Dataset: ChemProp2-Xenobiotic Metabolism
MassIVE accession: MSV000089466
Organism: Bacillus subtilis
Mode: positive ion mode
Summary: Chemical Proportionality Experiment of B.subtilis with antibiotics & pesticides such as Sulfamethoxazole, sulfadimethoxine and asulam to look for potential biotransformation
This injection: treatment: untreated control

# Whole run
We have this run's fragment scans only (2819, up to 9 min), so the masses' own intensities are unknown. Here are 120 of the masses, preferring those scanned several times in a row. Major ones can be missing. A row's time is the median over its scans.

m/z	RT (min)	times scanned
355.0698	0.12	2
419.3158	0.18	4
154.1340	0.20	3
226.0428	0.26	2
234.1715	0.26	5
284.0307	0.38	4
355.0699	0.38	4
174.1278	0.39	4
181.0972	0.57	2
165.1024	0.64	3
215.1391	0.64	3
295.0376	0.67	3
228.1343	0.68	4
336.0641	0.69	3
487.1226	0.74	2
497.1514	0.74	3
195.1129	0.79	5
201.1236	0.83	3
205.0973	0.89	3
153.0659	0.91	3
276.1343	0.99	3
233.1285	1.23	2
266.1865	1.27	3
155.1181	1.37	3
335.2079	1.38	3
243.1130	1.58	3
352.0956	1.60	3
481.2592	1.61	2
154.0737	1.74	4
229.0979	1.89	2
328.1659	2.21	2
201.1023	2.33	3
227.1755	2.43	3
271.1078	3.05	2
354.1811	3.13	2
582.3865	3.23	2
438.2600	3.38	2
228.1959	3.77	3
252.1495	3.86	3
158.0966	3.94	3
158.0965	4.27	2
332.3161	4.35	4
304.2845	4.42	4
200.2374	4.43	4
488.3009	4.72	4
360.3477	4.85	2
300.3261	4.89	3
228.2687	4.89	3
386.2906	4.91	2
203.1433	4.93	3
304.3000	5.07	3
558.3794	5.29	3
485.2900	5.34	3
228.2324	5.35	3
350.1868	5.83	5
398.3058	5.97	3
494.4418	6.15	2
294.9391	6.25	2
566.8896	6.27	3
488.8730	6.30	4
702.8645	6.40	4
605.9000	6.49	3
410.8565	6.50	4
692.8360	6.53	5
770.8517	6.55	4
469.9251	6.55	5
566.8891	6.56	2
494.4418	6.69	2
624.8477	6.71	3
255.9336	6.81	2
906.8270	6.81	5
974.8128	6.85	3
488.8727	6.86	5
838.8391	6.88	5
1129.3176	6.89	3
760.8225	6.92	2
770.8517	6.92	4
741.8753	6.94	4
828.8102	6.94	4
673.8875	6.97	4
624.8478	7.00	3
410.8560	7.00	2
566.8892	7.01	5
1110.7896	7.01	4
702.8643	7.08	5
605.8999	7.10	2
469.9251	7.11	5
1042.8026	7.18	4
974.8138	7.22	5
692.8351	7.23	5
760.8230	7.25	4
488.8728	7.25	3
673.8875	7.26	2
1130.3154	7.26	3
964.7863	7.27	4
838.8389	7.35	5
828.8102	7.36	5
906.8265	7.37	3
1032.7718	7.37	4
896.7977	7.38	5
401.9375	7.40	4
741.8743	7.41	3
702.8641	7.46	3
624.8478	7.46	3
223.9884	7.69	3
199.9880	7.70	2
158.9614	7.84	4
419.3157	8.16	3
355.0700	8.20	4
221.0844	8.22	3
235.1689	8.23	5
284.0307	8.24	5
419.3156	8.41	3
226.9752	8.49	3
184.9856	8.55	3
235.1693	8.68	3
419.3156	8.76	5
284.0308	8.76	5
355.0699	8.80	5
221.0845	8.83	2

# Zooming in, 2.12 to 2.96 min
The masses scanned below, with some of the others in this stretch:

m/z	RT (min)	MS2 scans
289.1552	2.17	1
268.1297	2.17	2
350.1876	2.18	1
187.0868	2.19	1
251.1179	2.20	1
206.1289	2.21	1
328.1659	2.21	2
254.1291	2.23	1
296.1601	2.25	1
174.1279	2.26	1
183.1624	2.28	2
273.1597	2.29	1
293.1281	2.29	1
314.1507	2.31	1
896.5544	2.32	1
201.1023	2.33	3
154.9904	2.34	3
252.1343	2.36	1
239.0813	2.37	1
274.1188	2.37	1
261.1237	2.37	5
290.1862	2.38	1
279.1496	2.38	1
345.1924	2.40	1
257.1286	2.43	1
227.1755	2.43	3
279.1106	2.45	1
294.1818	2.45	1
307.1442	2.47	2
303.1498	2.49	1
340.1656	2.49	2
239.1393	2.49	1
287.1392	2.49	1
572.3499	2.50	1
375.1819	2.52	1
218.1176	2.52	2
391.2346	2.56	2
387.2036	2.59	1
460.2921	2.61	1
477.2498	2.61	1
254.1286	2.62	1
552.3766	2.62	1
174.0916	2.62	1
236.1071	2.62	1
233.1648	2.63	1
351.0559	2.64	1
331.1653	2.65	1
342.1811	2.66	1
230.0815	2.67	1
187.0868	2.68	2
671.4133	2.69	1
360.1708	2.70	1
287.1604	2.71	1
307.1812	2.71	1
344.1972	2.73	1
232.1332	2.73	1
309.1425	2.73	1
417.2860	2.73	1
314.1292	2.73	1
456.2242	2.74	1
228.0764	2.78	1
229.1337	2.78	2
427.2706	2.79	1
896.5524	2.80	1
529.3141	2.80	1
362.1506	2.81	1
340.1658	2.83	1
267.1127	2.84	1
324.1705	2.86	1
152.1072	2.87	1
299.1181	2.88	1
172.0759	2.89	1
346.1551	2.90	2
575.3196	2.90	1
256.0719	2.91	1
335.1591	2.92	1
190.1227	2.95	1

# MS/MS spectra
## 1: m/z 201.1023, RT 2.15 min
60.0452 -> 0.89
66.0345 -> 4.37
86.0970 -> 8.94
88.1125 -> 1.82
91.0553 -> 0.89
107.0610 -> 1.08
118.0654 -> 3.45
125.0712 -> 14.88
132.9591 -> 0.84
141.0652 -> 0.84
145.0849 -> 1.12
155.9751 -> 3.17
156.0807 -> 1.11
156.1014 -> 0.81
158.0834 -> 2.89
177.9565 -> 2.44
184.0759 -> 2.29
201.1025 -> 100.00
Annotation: Likely formula C12H12N2O ([M+H]+, ion C12H13N2O+). (p = 0.74).
Assigned peaks: 60.0452 = C2H6NO+ (loss of C10H7N) | 66.0345 = C4H4N+ (loss of C8H9NO) | 91.0553 = C7H7+ (loss of C5H6N2O) | 107.0610 = C6H7N2+ (loss of C6H6O) | 118.0654 = C8H8N+ (loss of C4H5NO) | 125.0712 = C6H9N2O+ (loss of C6H4) | 156.0807 = C11H10N+ (loss of CH3NO) | 158.0834 = C10H10N2+• | 184.0759 = C12H10NO+ (loss of NH3) | 201.1025 = precursor

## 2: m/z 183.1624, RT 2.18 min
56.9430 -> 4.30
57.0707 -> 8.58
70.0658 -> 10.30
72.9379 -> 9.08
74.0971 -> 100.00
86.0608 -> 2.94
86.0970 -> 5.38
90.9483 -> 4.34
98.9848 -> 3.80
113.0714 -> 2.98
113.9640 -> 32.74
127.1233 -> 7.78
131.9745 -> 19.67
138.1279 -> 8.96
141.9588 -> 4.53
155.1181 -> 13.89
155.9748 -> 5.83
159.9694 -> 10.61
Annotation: Low-mass fragments fit 138.1279 C9H16N+, 127.1233 C7H15N2+, 86.0970 C5H12N+. No formula scored well. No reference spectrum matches.

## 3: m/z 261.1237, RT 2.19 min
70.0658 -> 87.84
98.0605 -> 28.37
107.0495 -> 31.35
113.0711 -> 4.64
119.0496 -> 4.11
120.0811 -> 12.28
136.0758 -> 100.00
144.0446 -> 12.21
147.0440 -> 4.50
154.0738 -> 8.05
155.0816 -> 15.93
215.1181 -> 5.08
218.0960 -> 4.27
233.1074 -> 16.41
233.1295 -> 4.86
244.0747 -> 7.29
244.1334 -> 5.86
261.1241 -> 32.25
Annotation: [M+H]+ of C14H16N2O3; probably cyclo(tyrosyl-prolyl), O=C1NC(Cc2ccc(O)cc2)C(=O)N2CCCC12 or a near isomer. (p = 0.85). Class: Carboxylic acids and derivatives.
Assigned peaks: 70.0658 = C4H8N+ (loss of C10H9NO3) | 98.0605 = C5H8NO+ (loss of C9H9NO2) | 107.0495 = C7H7O+ (loss of C7H10N2O2) | 113.0711 = C5H9N2O+ (loss of C9H8O2) | 119.0496 = C8H7O+ (loss of C6H10N2O2) | 120.0811 = C8H10N+ (loss of C6H7NO3) | 136.0758 = C8H10NO+ (loss of C6H7NO2) | 144.0446 = C9H6NO+ (loss of C5H11NO2) | 147.0440 = C9H7O2+ (loss of C5H10N2O) | 155.0816 = C7H11N2O2+ (loss of C7H6O) | 215.1181 = C13H15N2O+ (loss of CH2O2) | 233.1295 = C13H17N2O2+ (loss of CO) | 261.1241 = precursor

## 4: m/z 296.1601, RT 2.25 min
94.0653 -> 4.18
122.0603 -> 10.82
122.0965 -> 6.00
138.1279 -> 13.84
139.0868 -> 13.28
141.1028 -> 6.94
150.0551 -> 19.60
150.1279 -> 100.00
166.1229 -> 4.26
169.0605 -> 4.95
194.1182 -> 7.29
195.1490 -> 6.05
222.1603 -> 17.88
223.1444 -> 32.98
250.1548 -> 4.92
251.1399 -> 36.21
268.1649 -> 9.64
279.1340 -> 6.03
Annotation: Best ion formula, uncertain: C14H22N3O4+. (p = 0.74).
Assigned peaks: 94.0653 = C6H8N+ | 122.0603 = C7H8NO+ (loss of C7H14N2O3) | 122.0965 = C8H12N+ (loss of C6H10N2O4) | 138.1279 = C9H16N+ (loss of C5H6N2O4) | 139.0868 = C7H11N2O+ (loss of C7H11NO3) | 141.1028 = C7H13N2O+ (loss of C7H9NO3) | 150.0551 = C8H8NO2+ (loss of C6H14N2O2) | 150.1279 = C10H16N+ (loss of C4H6N2O4) | 166.1229 = C10H16NO+ (loss of C4H6N2O3) | 169.0605 = C7H9N2O3+ (loss of C7H13NO) | 194.1182 = C11H16NO2+ (loss of C3H6N2O2) | 195.1490 = C11H19N2O+ (loss of C3H3NO3) | 222.1603 = C12H20N3O+ (loss of C2H2O3) | 223.1444 = C12H19N2O2+ (loss of C2H3NO2) | 250.1548 = C13H20N3O2+ (loss of CH2O2) | 251.1399 = C13H19N2O3+ (loss of CH3NO) | 279.1340 = C14H19N2O4+ (loss of NH3)

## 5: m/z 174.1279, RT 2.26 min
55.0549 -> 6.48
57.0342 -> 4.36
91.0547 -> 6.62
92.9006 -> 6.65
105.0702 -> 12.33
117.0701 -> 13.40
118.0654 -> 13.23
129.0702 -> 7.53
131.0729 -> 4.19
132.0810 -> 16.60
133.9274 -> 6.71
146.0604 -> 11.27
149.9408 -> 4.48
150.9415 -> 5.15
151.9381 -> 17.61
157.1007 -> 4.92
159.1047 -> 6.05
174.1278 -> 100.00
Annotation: Likely formula C12H15N ([M+H]+, ion C12H16N+). (p = 0.90).
Assigned peaks: 55.0549 = C4H7+ (loss of C8H9N) | 91.0547 = C7H7+ (loss of C5H9N) | 105.0702 = C8H9+ (loss of C4H7N) | 117.0701 = C9H9+ (loss of C3H7N) | 118.0654 = C8H8N+ (loss of C4H8) | 129.0702 = C10H9+ (loss of C2H7N) | 131.0729 = C9H9N+• | 132.0810 = C9H10N+ (loss of C3H6) | 157.1007 = C12H13+ (loss of NH3) | 159.1047 = C11H13N+• | 174.1278 = precursor
Ranked candidates for C12H15N [M+H]+: 2,2,4-Trimethyl-1,2-dihydroquinoline, CC1=CC(C)(C)Nc2ccccc21 (10%) | 3-ethyl-2,3-dihydro-1H-1-benzazepine, CCC1C=Cc2ccccc2NC1 (6%) | 1-(3-methylphenyl)-N-prop-2-enylethanimine, C=CCN=C(C)c1cccc(C)c1 (3%) | not listed (81%)

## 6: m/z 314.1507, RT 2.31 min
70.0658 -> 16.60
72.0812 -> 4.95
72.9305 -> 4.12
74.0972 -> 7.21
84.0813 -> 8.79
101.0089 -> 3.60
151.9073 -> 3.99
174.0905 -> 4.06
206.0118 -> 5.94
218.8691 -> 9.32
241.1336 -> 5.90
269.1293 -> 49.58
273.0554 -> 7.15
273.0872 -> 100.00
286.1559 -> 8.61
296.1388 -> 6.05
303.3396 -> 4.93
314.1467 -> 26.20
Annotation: Best ion formula, uncertain: C17H20N3O3+. A better scan would help confirm this. Much of the strong signal is not assigned to this ion.

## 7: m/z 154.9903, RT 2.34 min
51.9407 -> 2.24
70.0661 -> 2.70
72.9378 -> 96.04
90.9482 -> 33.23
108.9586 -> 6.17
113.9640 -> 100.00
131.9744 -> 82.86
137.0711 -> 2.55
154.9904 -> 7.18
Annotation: Reads as inorganic or metal-containing ion. (p = 0.80)

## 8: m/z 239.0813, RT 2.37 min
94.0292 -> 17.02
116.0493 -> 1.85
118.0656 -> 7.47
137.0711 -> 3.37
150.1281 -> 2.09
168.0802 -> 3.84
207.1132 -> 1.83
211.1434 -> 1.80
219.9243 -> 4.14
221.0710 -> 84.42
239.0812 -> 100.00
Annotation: Likely formula C14H10N2O2 ([M+H]+, ion C14H11N2O2+). A better scan would help confirm this. (p = 0.90).
Assigned peaks: 94.0292 = C5H4NO+ (loss of C9H7NO) | 118.0656 = C8H8N+ (loss of C6H3NO2) | 168.0802 = C12H10N+ (loss of C2HNO2) | 221.0710 = C14H9N2O+ (loss of H2O) | 239.0812 = precursor

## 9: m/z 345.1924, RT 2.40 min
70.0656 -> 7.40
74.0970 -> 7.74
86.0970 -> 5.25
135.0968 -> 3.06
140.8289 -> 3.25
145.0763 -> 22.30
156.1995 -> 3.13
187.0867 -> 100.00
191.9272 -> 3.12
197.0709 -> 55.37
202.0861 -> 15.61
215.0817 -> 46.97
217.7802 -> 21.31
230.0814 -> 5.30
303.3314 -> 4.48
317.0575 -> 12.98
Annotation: Best ion formula, uncertain: C18H25N4O3+. This ion alone may not settle the call. (p = 0.60).
Assigned peaks: 70.0656 = C4H8N+ | 74.0970 = C4H12N+ | 86.0970 = C5H12N+ | 145.0763 = C9H9N2+ | 187.0867 = C11H11N2O+ (loss of C7H14N2O2) | 197.0709 = C12H9N2O+ (loss of C6H16N2O2) | 202.0861 = C12H12NO2+ (loss of C6H13N3O) | 215.0817 = C12H11N2O2+ (loss of C6H14N2O) | 230.0814 = C13H12NO3+ (loss of C5H13N3)

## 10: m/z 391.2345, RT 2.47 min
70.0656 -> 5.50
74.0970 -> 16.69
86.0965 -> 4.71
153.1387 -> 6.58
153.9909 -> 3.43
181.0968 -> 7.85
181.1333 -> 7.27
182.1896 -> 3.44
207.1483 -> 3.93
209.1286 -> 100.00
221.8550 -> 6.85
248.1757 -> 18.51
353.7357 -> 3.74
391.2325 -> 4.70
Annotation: Low-mass fragments fit 153.1387 C9H17N2+, 74.0970 C4H12N+, 70.0656 C4H8N+. Ranked ion formulas (unconfirmed): C20H31N4O4+, score 0.46. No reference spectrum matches.

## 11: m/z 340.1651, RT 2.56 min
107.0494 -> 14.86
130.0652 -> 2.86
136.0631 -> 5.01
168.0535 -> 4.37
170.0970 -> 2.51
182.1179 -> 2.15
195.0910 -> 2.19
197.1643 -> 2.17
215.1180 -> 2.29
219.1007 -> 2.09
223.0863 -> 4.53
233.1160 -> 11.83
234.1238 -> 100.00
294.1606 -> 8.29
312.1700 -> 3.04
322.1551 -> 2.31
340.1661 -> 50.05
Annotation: Likely formula C19H21N3O3 ([M+H]+, ion C19H22N3O3+). (p = 0.79).
Assigned peaks: 107.0494 = C7H7O+ | 223.0863 = C14H11N2O+ (loss of C5H11NO2) | 233.1160 = C12H15N3O2+• | 234.1238 = C12H16N3O2+ (loss of C7H6O) | 294.1606 = C18H20N3O+ (loss of CH2O2) | 340.1661 = precursor

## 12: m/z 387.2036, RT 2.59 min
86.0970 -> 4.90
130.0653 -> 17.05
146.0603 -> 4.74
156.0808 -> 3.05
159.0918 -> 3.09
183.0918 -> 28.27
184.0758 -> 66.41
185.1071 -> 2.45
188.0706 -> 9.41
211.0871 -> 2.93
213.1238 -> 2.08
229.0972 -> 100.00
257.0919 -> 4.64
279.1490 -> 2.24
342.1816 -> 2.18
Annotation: Ranked ion formulas (unconfirmed): C20H27N4O4+, score 0.54. The first would be C20H26N4O4 as [M+H]+. Under C20H27N4O4+: assigned ions: 257.0919 C14H13N2O3+, 229.0972 C13H13N2O2+, 188.0706 C11H10NO2+, 184.0758 C12H10NO+, 183.0918 C12H11N2+, 146.0603 C9H8NO+, 130.0653 C9H8N+, 86.0970 C5H12N+. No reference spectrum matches.

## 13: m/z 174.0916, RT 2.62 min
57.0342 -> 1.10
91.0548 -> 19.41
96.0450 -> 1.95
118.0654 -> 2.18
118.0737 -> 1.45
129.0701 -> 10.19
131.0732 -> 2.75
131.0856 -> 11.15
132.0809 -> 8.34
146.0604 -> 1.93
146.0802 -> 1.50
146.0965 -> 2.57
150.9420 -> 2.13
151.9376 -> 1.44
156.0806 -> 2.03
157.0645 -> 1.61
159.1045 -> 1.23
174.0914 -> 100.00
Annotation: Ion formula C11H12NO+; adduct and structure open. (p = 1.00).
Assigned peaks: 57.0342 = C3H5O+ (loss of C8H7N) | 91.0548 = C7H7+ (loss of C4H5NO) | 96.0450 = C5H6NO+ (loss of C6H6) | 118.0654 = C8H8N+ (loss of C3H4O) | 129.0701 = C10H9+ (loss of CH3NO) | 131.0856 = C10H11+ (loss of HNCO) | 132.0809 = C9H10N+ (loss of C2H2O) | 146.0604 = C9H8NO+ (loss of C2H4) | 146.0965 = C10H12N+ (loss of CO) | 156.0806 = C11H10N+ (loss of H2O) | 157.0645 = C11H9O+ (loss of NH3) | 174.0914 = precursor

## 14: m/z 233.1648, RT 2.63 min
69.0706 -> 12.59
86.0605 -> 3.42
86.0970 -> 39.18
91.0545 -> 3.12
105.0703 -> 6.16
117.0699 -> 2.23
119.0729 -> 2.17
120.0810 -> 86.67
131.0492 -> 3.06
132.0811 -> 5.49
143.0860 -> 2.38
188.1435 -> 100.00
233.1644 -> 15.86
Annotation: Ion formula C14H21N2O+; adduct and structure open. (p = 0.99). Class: Carboxylic acids and derivatives. Possibly formed in the source.
Assigned peaks: 69.0706 = C5H9+ (loss of C9H12N2O) | 86.0970 = C5H12N+ (loss of C9H9NO) | 105.0703 = C8H9+ (loss of C6H12N2O) | 120.0810 = C8H10N+ (loss of C6H11NO) | 132.0811 = C9H10N+ (loss of C5H11NO) | 188.1435 = C13H18N+ (loss of CH3NO) | 233.1644 = precursor

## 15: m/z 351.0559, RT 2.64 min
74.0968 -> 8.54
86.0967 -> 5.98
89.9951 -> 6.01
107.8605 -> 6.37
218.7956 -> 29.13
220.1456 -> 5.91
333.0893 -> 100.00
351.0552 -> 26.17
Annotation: Low-mass fragments fit 86.0967 C5H12N+, 74.0968 C4H12N+. No formula scored well. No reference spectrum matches.

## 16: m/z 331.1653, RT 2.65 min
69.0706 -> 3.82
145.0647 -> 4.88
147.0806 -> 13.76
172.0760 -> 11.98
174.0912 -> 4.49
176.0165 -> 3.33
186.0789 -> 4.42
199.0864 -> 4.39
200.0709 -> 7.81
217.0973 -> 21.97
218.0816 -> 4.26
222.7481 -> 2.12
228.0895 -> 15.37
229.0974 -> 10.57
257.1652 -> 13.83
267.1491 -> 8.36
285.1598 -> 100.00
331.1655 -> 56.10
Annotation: Ion formula C18H23N2O4+; adduct and structure open. (p = 1.00). Class: Carboxylic acids and derivatives.
Assigned peaks: 145.0647 = C10H9O+ (loss of C8H14N2O3) | 147.0806 = C10H11O+ (loss of C8H12N2O3) | 172.0760 = C11H10NO+ (loss of C7H13NO3) | 174.0912 = C11H12NO+ (loss of C7H11NO3) | 199.0864 = C12H11N2O+ (loss of C6H12O3) | 200.0709 = C12H10NO2+ (loss of C6H13NO2) | 217.0973 = C12H13N2O2+ (loss of C6H10O2) | 218.0816 = C12H12NO3+ (loss of C6H11NO) | 228.0895 = C13H12N2O2+• | 229.0974 = C13H13N2O2+ (loss of C5H10O2) | 257.1652 = C16H21N2O+ (loss of C2H2O3) | 267.1491 = C17H19N2O+ (loss of CH2O2 + H2O) | 285.1598 = C17H21N2O2+ (loss of CH2O2) | 331.1655 = precursor

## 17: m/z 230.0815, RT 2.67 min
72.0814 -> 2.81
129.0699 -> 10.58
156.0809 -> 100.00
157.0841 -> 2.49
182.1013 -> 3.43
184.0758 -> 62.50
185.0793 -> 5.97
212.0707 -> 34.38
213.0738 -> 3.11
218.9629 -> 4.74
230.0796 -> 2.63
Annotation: Level 4: C13H11NO3 | [M+H]+.
Assigned peaks: 129.0699 = C10H9+ (loss of C3H3NO3) | 156.0809 = C11H10N+ (loss of C2H2O3) | 184.0758 = C12H10NO+ (loss of CH2O2) | 212.0707 = C13H10NO2+ (loss of H2O) | 230.0796 = precursor

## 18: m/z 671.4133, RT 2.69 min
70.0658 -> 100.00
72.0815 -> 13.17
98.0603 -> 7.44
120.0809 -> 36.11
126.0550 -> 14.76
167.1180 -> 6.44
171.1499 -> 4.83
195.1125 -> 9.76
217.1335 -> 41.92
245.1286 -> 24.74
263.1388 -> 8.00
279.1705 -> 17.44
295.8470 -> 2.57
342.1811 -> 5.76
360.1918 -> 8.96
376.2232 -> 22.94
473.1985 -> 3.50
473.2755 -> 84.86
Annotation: [M+H]+ of C35H54N6O7; a weak lead is CC(C)CC(NC(=O)C(Cc1ccccc1)NC(=O)C1CCCN1C(=O)C1CCCN1C(=O)C(NC(=O)C(N)C(C)C)C(C)C)C(=O)O or something close to it. (p = 0.61). Class: Polypeptides.
Assigned peaks: 70.0658 = C4H8N+ | 72.0815 = C4H10N+ | 98.0603 = C5H8NO+ | 120.0809 = C8H10N+ | 126.0550 = C6H8NO2+ | 167.1180 = C9H15N2O+ | 171.1499 = C9H19N2O+ | 195.1125 = C10H15N2O2+ | 217.1335 = C13H17N2O+ | 245.1286 = C14H17N2O2+ | 263.1388 = C14H19N2O3+ | 279.1705 = C15H23N2O3+ | 342.1811 = C19H24N3O3+ | 360.1918 = C19H26N3O4+ | 376.2232 = C20H30N3O4+ | 473.2755 = C25H37N4O5+ (loss of C10H18N2O2)

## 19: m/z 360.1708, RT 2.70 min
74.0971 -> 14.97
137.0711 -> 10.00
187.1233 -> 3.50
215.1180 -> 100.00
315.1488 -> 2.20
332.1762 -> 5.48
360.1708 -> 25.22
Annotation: Likely formula C22H21N3O2 ([M+H]+, ion C22H22N3O2+). (p = 0.81).
Assigned peaks: 74.0971 = C4H12N+ | 137.0711 = C7H9N2O+ | 215.1180 = C13H15N2O+ (loss of C9H7NO) | 332.1762 = C21H22N3O+ (loss of CO) | 360.1708 = precursor

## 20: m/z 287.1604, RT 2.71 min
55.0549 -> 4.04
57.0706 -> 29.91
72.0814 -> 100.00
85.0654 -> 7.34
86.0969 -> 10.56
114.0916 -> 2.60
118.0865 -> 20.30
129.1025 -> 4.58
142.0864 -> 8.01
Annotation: Likely formula C13H22N2O5 ([M+H]+, ion C13H23N2O5+). (p = 0.99). Class: Carboxylic acids and derivatives.
Assigned peaks: 55.0549 = C4H7+ | 57.0706 = C4H9+ | 72.0814 = C4H10N+ | 85.0654 = C5H9O+ | 86.0969 = C5H12N+ | 118.0865 = C5H12NO2+ (loss of C8H11NO3) | 129.1025 = C6H13N2O+ (loss of C7H10O4) | 142.0864 = C7H12NO2+ (loss of C6H11NO3)

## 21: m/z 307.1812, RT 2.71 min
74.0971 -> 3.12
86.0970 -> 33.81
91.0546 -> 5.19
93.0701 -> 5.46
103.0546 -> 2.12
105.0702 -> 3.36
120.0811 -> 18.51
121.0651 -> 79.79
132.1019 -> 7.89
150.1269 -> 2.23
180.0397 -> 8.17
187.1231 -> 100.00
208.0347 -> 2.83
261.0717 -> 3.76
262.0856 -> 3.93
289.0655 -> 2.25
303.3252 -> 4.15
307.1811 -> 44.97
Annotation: Ion formula C20H23N2O+; adduct and structure open. (p = 0.99).
Assigned peaks: 86.0970 = C5H12N+ | 91.0546 = C7H7+ | 93.0701 = C7H9+ | 120.0811 = C8H10N+ (loss of C12H13NO) | 121.0651 = C8H9O+ (loss of C12H14N2) | 187.1231 = C12H15N2+ (loss of C8H8O) | 307.1811 = precursor

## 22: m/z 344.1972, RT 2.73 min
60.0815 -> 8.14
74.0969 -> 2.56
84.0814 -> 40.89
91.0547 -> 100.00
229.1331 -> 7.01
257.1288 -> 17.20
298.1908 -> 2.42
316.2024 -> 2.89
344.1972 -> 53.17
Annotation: Ion formula C19H26N3O3+; adduct and structure open. (p = 0.99).
Assigned peaks: 60.0815 = C3H10N+ | 84.0814 = C5H10N+ | 91.0547 = C7H7+ | 229.1331 = C14H17N2O+ (loss of C5H9NO2) | 257.1288 = C15H17N2O2+ (loss of C4H9NO) | 344.1972 = precursor

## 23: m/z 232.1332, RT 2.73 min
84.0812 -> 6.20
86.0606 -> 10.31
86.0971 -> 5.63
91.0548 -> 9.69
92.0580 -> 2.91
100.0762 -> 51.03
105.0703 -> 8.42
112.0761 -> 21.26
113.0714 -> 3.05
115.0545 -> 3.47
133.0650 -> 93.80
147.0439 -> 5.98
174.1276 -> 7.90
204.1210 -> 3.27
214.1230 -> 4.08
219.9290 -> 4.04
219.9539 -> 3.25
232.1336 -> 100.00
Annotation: Likely formula C14H17NO2 ([M+H]+, ion C14H18NO2+). (p = 0.86).
Assigned peaks: 84.0812 = C5H10N+ (loss of C9H8O2) | 86.0606 = C4H8NO+ (loss of C10H10O) | 86.0971 = C5H12N+ (loss of C9H6O2) | 91.0548 = C7H7+ (loss of C7H11NO2) | 100.0762 = C5H10NO+ (loss of C9H8O) | 105.0703 = C8H9+ (loss of C6H9NO2) | 112.0761 = C6H10NO+ (loss of C8H8O) | 133.0650 = C9H9O+ (loss of C5H9NO) | 147.0439 = C9H7O2+ (loss of C5H11N) | 174.1276 = C12H16N+ (loss of C2H2O2) | 214.1230 = C14H16NO+ (loss of H2O) | 232.1336 = precursor
Ranked candidates for C14H17NO2 [M+H]+: CC(C)=CC(=O)NC1c2ccccc2CC1O (7%) | CC=C(C)C(=O)NC1c2ccccc2CC1O (6%) | O=C(NC1c2ccccc2CC1O)C1CCC1 (5%) | CC1(C(=O)NC2c3ccccc3CC2O)CC1 (4%) | not listed (78%)

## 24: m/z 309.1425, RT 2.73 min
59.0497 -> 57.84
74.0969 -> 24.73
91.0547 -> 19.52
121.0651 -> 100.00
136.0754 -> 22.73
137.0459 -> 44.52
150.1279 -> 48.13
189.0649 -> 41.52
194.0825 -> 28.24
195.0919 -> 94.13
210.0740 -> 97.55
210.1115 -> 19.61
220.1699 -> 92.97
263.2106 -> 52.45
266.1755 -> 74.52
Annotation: Appears at about the same time as scan 20, and together they fit one molecule, C13H22N2O5, as [M+H]+ there and [M+Na]+ here. The ion is then C13H22N2NaO5+.
Assigned peaks: 59.0497 = C3H7O+ | 74.0969 = C4H12N+ | 91.0547 = C7H7+ | 121.0651 = C8H9O+ (loss of C5H13N2NaO4) | 136.0754 = C8H10NO+ (loss of C5H12NNaO4) | 150.1279 = C10H16N+ (loss of C3H6NNaO5) | 194.0825 = C10H12NO3+ | 210.0740 = C8H13NNaO4+ (loss of C5H9NO)

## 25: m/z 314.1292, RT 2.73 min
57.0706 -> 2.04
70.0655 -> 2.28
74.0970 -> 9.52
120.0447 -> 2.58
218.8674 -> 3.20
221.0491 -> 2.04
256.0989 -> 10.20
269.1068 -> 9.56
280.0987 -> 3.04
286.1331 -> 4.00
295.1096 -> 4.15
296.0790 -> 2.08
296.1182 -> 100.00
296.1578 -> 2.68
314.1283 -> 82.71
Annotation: Likely formula C20H15N3O ([M+H]+, ion C20H16N3O+). (p = 0.91).
Assigned peaks: 296.1182 = C20H14N3+ (loss of H2O) | 314.1283 = precursor

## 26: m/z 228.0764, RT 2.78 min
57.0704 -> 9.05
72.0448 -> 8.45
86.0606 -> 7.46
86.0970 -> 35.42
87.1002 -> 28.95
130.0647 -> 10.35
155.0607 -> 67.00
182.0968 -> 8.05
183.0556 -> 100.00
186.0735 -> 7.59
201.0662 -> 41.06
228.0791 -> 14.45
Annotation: Likely formula C12H9N3O2 ([M+H]+, ion C12H10N3O2+). (p = 0.90).
Assigned peaks: 130.0647 = C9H8N+ (loss of C3H2N2O2) | 155.0607 = C10H7N2+ (loss of C2H3NO2) | 183.0556 = C11H7N2O+ (loss of CH3NO) | 201.0662 = C11H9N2O2+ (loss of HCN) | 228.0791 = precursor
Ranked candidates for C12H9N3O2 [M+H]+: 3-amino-4-(1H-indol-3-yl)-1H-pyrrole-2,5-dione, NC1=C(c2c[nH]c3ccccc23)C(=O)NC1=O (19%) | 1-oxo-2,9-dihydropyrido[3,4-b]indole-3-carboxamide, NC(=O)c1cc2c([nH]c3ccccc32)c(=O)[nH]1 (13%) | NC(=O)c1nccc2c1[nH]c1ccc(O)cc12 (in silico) (4%) | NC(=O)c1nccc2c1[nH]c1c(O)cccc12 (in silico) (4%) | not listed (60%)

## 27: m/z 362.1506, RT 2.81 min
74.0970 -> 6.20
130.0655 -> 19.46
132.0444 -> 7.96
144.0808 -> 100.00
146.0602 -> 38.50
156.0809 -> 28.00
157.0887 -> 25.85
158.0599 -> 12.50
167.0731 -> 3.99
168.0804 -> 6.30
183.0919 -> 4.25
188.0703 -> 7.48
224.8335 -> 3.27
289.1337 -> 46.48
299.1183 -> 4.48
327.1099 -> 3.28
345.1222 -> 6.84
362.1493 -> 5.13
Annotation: Likely formula C21H19N3O3 ([M+H]+, ion C21H20N3O3+). (p = 0.99). Class: Harmala alkaloids.
Assigned peaks: 130.0655 = C9H8N+ | 132.0444 = C8H6NO+ | 144.0808 = C10H10N+ | 146.0602 = C9H8NO+ | 156.0809 = C11H10N+ | 157.0887 = C11H11N+• | 158.0599 = C10H8NO+ | 168.0804 = C12H10N+ (loss of C9H10N2O3) | 183.0919 = C12H11N2+ (loss of C9H9NO3) | 188.0703 = C11H10NO2+ (loss of C10H10N2O) | 289.1337 = C19H17N2O+ (loss of C2H3NO2) | 299.1183 = C20H15N2O+ (loss of CH5NO2) | 362.1493 = precursor
Ranked candidates for C21H19N3O3 [M+H]+: Indole-3-acetyl-L-tryptophan, O=C(Cc1c[nH]c2ccccc12)NC(Cc1c[nH]c2ccccc12)C(=O)O (12%) | O=C(O)C1Cc2c([nH]c3ccccc23)C(Cc2c[nH]c3ccc(O)cc23)N1 (in silico) (8%) | O=C(O)C1Cc2c([nH]c3ccccc23)C(Cc2c(O)[nH]c3ccccc23)N1 (in silico) (3%) | not listed (77%)

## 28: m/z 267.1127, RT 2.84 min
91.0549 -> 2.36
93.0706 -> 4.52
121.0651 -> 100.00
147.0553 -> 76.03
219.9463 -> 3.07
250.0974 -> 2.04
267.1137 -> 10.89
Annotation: Likely formula C16H14N2O2 ([M+H]+, ion C16H15N2O2+). (p = 0.89).
Assigned peaks: 93.0706 = C7H9+ (loss of C9H6N2O2) | 121.0651 = C8H9O+ (loss of C8H6N2O) | 147.0553 = C8H7N2O+ (loss of C8H8O) | 267.1137 = precursor
Ranked candidates for C16H14N2O2 [M+H]+: O=c1c2ccccc2ncn1CCc1ccc(O)cc1 (in silico) (14%) | 3-[2-(4-hydroxyphenyl)ethylimino]-1H-indol-2-one, O=C1Nc2ccccc2C1=NCCc1ccc(O)cc1 (6%) | 4-(2-quinazolin-4-yloxyethyl)phenol, Oc1ccc(CCOc2ncnc3ccccc23)cc1 (4%) | not listed (76%)

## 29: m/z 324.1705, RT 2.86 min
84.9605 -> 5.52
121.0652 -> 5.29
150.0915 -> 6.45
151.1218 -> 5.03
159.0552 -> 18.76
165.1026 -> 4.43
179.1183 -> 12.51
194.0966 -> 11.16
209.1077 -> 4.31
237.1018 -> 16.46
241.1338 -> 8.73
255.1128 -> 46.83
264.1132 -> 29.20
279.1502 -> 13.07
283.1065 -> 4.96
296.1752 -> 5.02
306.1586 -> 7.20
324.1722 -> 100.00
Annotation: Likely formula C19H21N3O2 ([M+H]+, ion C19H22N3O2+). (p = 0.95).
Assigned peaks: 121.0652 = C8H9O+ | 150.0915 = C9H12NO+ (loss of C10H10N2O) | 159.0552 = C9H7N2O+ (loss of C10H15NO) | 165.1026 = C9H13N2O+ (loss of C10H9NO) | 179.1183 = C10H15N2O+ (loss of C9H7NO) | 194.0966 = C14H12N+ (loss of C5H10N2O2) | 209.1077 = C14H13N2+ (loss of C5H9NO2) | 237.1018 = C15H13N2O+ (loss of C4H9NO) | 241.1338 = C15H17N2O+ (loss of C4H5NO) | 255.1128 = C15H15N2O2+ (loss of C4H7N) | 264.1132 = C16H14N3O+ (loss of C3H8O) | 279.1502 = C18H19N2O+ (loss of CH3NO) | 324.1722 = precursor
Ranked candidates for C19H21N3O2 [M+H]+: CCCNC(=O)c1cc(C(=O)N2CCCc3ccccc32)ccn1 (7%) | CCCNC(=O)c1cc(C(=O)N2c3ccccc3CC2C)ccn1 (5%) | CCCNC(=O)c1cc(C(=O)N2CCc3ccccc3C2)ccn1 (5%) | not listed (83%)

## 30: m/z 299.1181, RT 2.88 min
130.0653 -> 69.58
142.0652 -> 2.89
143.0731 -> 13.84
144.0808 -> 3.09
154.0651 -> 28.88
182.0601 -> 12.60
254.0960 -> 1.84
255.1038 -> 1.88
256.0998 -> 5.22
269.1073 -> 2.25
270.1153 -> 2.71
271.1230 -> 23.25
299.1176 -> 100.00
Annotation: Best ion formula, uncertain: C20H15N2O+. (p = 0.75).
Assigned peaks: 130.0653 = C9H8N+ (loss of C11H7NO) | 142.0652 = C10H8N+ (loss of C10H7NO) | 143.0731 = C10H9N+• | 144.0808 = C10H10N+ (loss of C10H5NO) | 154.0651 = C11H8N+ (loss of C9H7NO) | 182.0601 = C12H8NO+ (loss of C8H7N) | 271.1230 = C19H15N2+ (loss of CO) | 299.1176 = precursor

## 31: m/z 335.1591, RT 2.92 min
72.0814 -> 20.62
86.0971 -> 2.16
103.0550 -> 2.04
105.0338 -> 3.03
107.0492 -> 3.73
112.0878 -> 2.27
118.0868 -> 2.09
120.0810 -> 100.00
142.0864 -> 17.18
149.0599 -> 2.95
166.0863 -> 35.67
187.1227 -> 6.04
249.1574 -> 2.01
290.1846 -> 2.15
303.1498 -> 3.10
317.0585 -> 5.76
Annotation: Likely formula C17H22N2O5 ([M+H]+, ion C17H23N2O5+). (p = 0.97). Class: Carboxylic acids and derivatives.
Assigned peaks: 72.0814 = C4H10N+ | 120.0810 = C8H10N+ | 142.0864 = C7H12NO2+ (loss of C10H11NO3) | 166.0863 = C9H12NO2+ (loss of C8H11NO3) | 187.1227 = C12H15N2+ (loss of C5H8O5)
Ranked candidates for C17H22N2O5 [M+H]+: CC(=O)C(=O)NC(C(=O)NC(Cc1ccccc1)C(=O)O)C(C)C (in silico) (20%) | not listed (80%)

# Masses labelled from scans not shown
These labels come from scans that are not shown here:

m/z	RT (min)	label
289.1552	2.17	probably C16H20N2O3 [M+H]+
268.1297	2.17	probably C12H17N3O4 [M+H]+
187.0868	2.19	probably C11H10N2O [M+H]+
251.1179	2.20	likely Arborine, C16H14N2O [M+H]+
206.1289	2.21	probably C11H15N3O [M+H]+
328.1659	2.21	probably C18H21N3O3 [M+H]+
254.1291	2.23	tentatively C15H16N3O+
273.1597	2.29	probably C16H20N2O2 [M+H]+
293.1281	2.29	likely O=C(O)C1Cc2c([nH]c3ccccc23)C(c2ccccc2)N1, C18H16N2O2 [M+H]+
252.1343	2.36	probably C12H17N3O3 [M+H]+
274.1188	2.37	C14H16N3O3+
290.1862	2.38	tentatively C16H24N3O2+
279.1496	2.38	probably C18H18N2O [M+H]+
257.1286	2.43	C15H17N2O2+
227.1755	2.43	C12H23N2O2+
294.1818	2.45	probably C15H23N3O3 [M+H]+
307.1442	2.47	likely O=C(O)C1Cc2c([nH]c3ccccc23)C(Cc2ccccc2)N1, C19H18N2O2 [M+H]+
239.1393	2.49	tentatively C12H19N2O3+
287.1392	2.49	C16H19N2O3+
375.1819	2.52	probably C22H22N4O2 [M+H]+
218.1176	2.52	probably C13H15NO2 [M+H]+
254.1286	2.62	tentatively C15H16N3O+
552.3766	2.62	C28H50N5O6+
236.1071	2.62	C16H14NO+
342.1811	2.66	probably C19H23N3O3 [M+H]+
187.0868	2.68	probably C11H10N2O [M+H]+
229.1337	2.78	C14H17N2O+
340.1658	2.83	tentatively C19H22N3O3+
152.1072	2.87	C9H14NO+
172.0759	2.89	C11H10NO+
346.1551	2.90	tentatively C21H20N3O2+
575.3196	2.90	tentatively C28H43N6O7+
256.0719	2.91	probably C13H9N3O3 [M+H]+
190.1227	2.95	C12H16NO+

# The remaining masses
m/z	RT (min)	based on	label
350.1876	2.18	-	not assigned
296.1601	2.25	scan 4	tentatively C14H22N3O4+
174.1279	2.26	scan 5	probably C12H15N [M+H]+
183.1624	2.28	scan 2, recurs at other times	not assigned (perhaps background, or a peak's tail)
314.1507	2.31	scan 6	tentatively C17H20N3O3+ (the spectrum may be mixed)
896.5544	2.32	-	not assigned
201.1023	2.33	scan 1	probably C12H12N2O [M+H]+
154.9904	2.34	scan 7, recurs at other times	probably an inorganic or metal-containing ion (perhaps background, or a peak's tail)
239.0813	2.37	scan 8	probably C14H10N2O2 [M+H]+
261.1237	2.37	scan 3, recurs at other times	likely cyclo(tyrosyl-prolyl) or an isomer, C14H16N2O3 [M+H]+ (perhaps background, or a peak's tail)
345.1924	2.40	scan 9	tentatively C18H25N4O3+
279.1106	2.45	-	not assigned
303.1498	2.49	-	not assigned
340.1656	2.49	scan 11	probably C19H21N3O3 [M+H]+
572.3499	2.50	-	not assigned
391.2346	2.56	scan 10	not assigned
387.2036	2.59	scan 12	not assigned
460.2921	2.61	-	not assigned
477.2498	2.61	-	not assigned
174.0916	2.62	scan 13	C11H12NO+
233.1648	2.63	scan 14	C14H21N2O+
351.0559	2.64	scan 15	not assigned
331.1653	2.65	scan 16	C18H23N2O4+
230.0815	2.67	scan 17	probably C13H11NO3 [M+H]+
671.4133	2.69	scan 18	tentatively CC(C)CC(NC(=O)C(Cc1ccccc1)NC(=O)C1CCCN1C(=O)C1CCCN1C(=O)C(NC(=O)C(N)C(C)C)C(C)C)C(=O)O or an isomer, C35H54N6O7 [M+H]+
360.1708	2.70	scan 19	probably C22H21N3O2 [M+H]+
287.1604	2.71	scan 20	probably C13H22N2O5 [M+H]+
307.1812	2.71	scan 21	C20H23N2O+
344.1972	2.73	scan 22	C19H26N3O3+
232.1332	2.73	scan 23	probably C14H17NO2 [M+H]+
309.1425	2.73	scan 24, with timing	probably [M+Na]+ of the molecule that gives 287.1604 (C13H22N2O5)
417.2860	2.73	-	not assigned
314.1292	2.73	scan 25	probably C20H15N3O [M+H]+
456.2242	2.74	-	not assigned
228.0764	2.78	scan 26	probably C12H9N3O2 [M+H]+
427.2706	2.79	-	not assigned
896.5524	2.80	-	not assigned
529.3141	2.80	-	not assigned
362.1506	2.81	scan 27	probably C21H19N3O3 [M+H]+
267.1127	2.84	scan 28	probably C16H14N2O2 [M+H]+
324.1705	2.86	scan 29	probably C19H21N3O2 [M+H]+
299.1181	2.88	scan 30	tentatively C20H15N2O+
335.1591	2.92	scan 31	probably C17H22N2O5 [M+H]+

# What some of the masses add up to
- At 2.71 min, 2 masses probably come from one molecule, C13H22N2O5: 287.1604 [M+H]+ and 309.1425 [M+Na]+.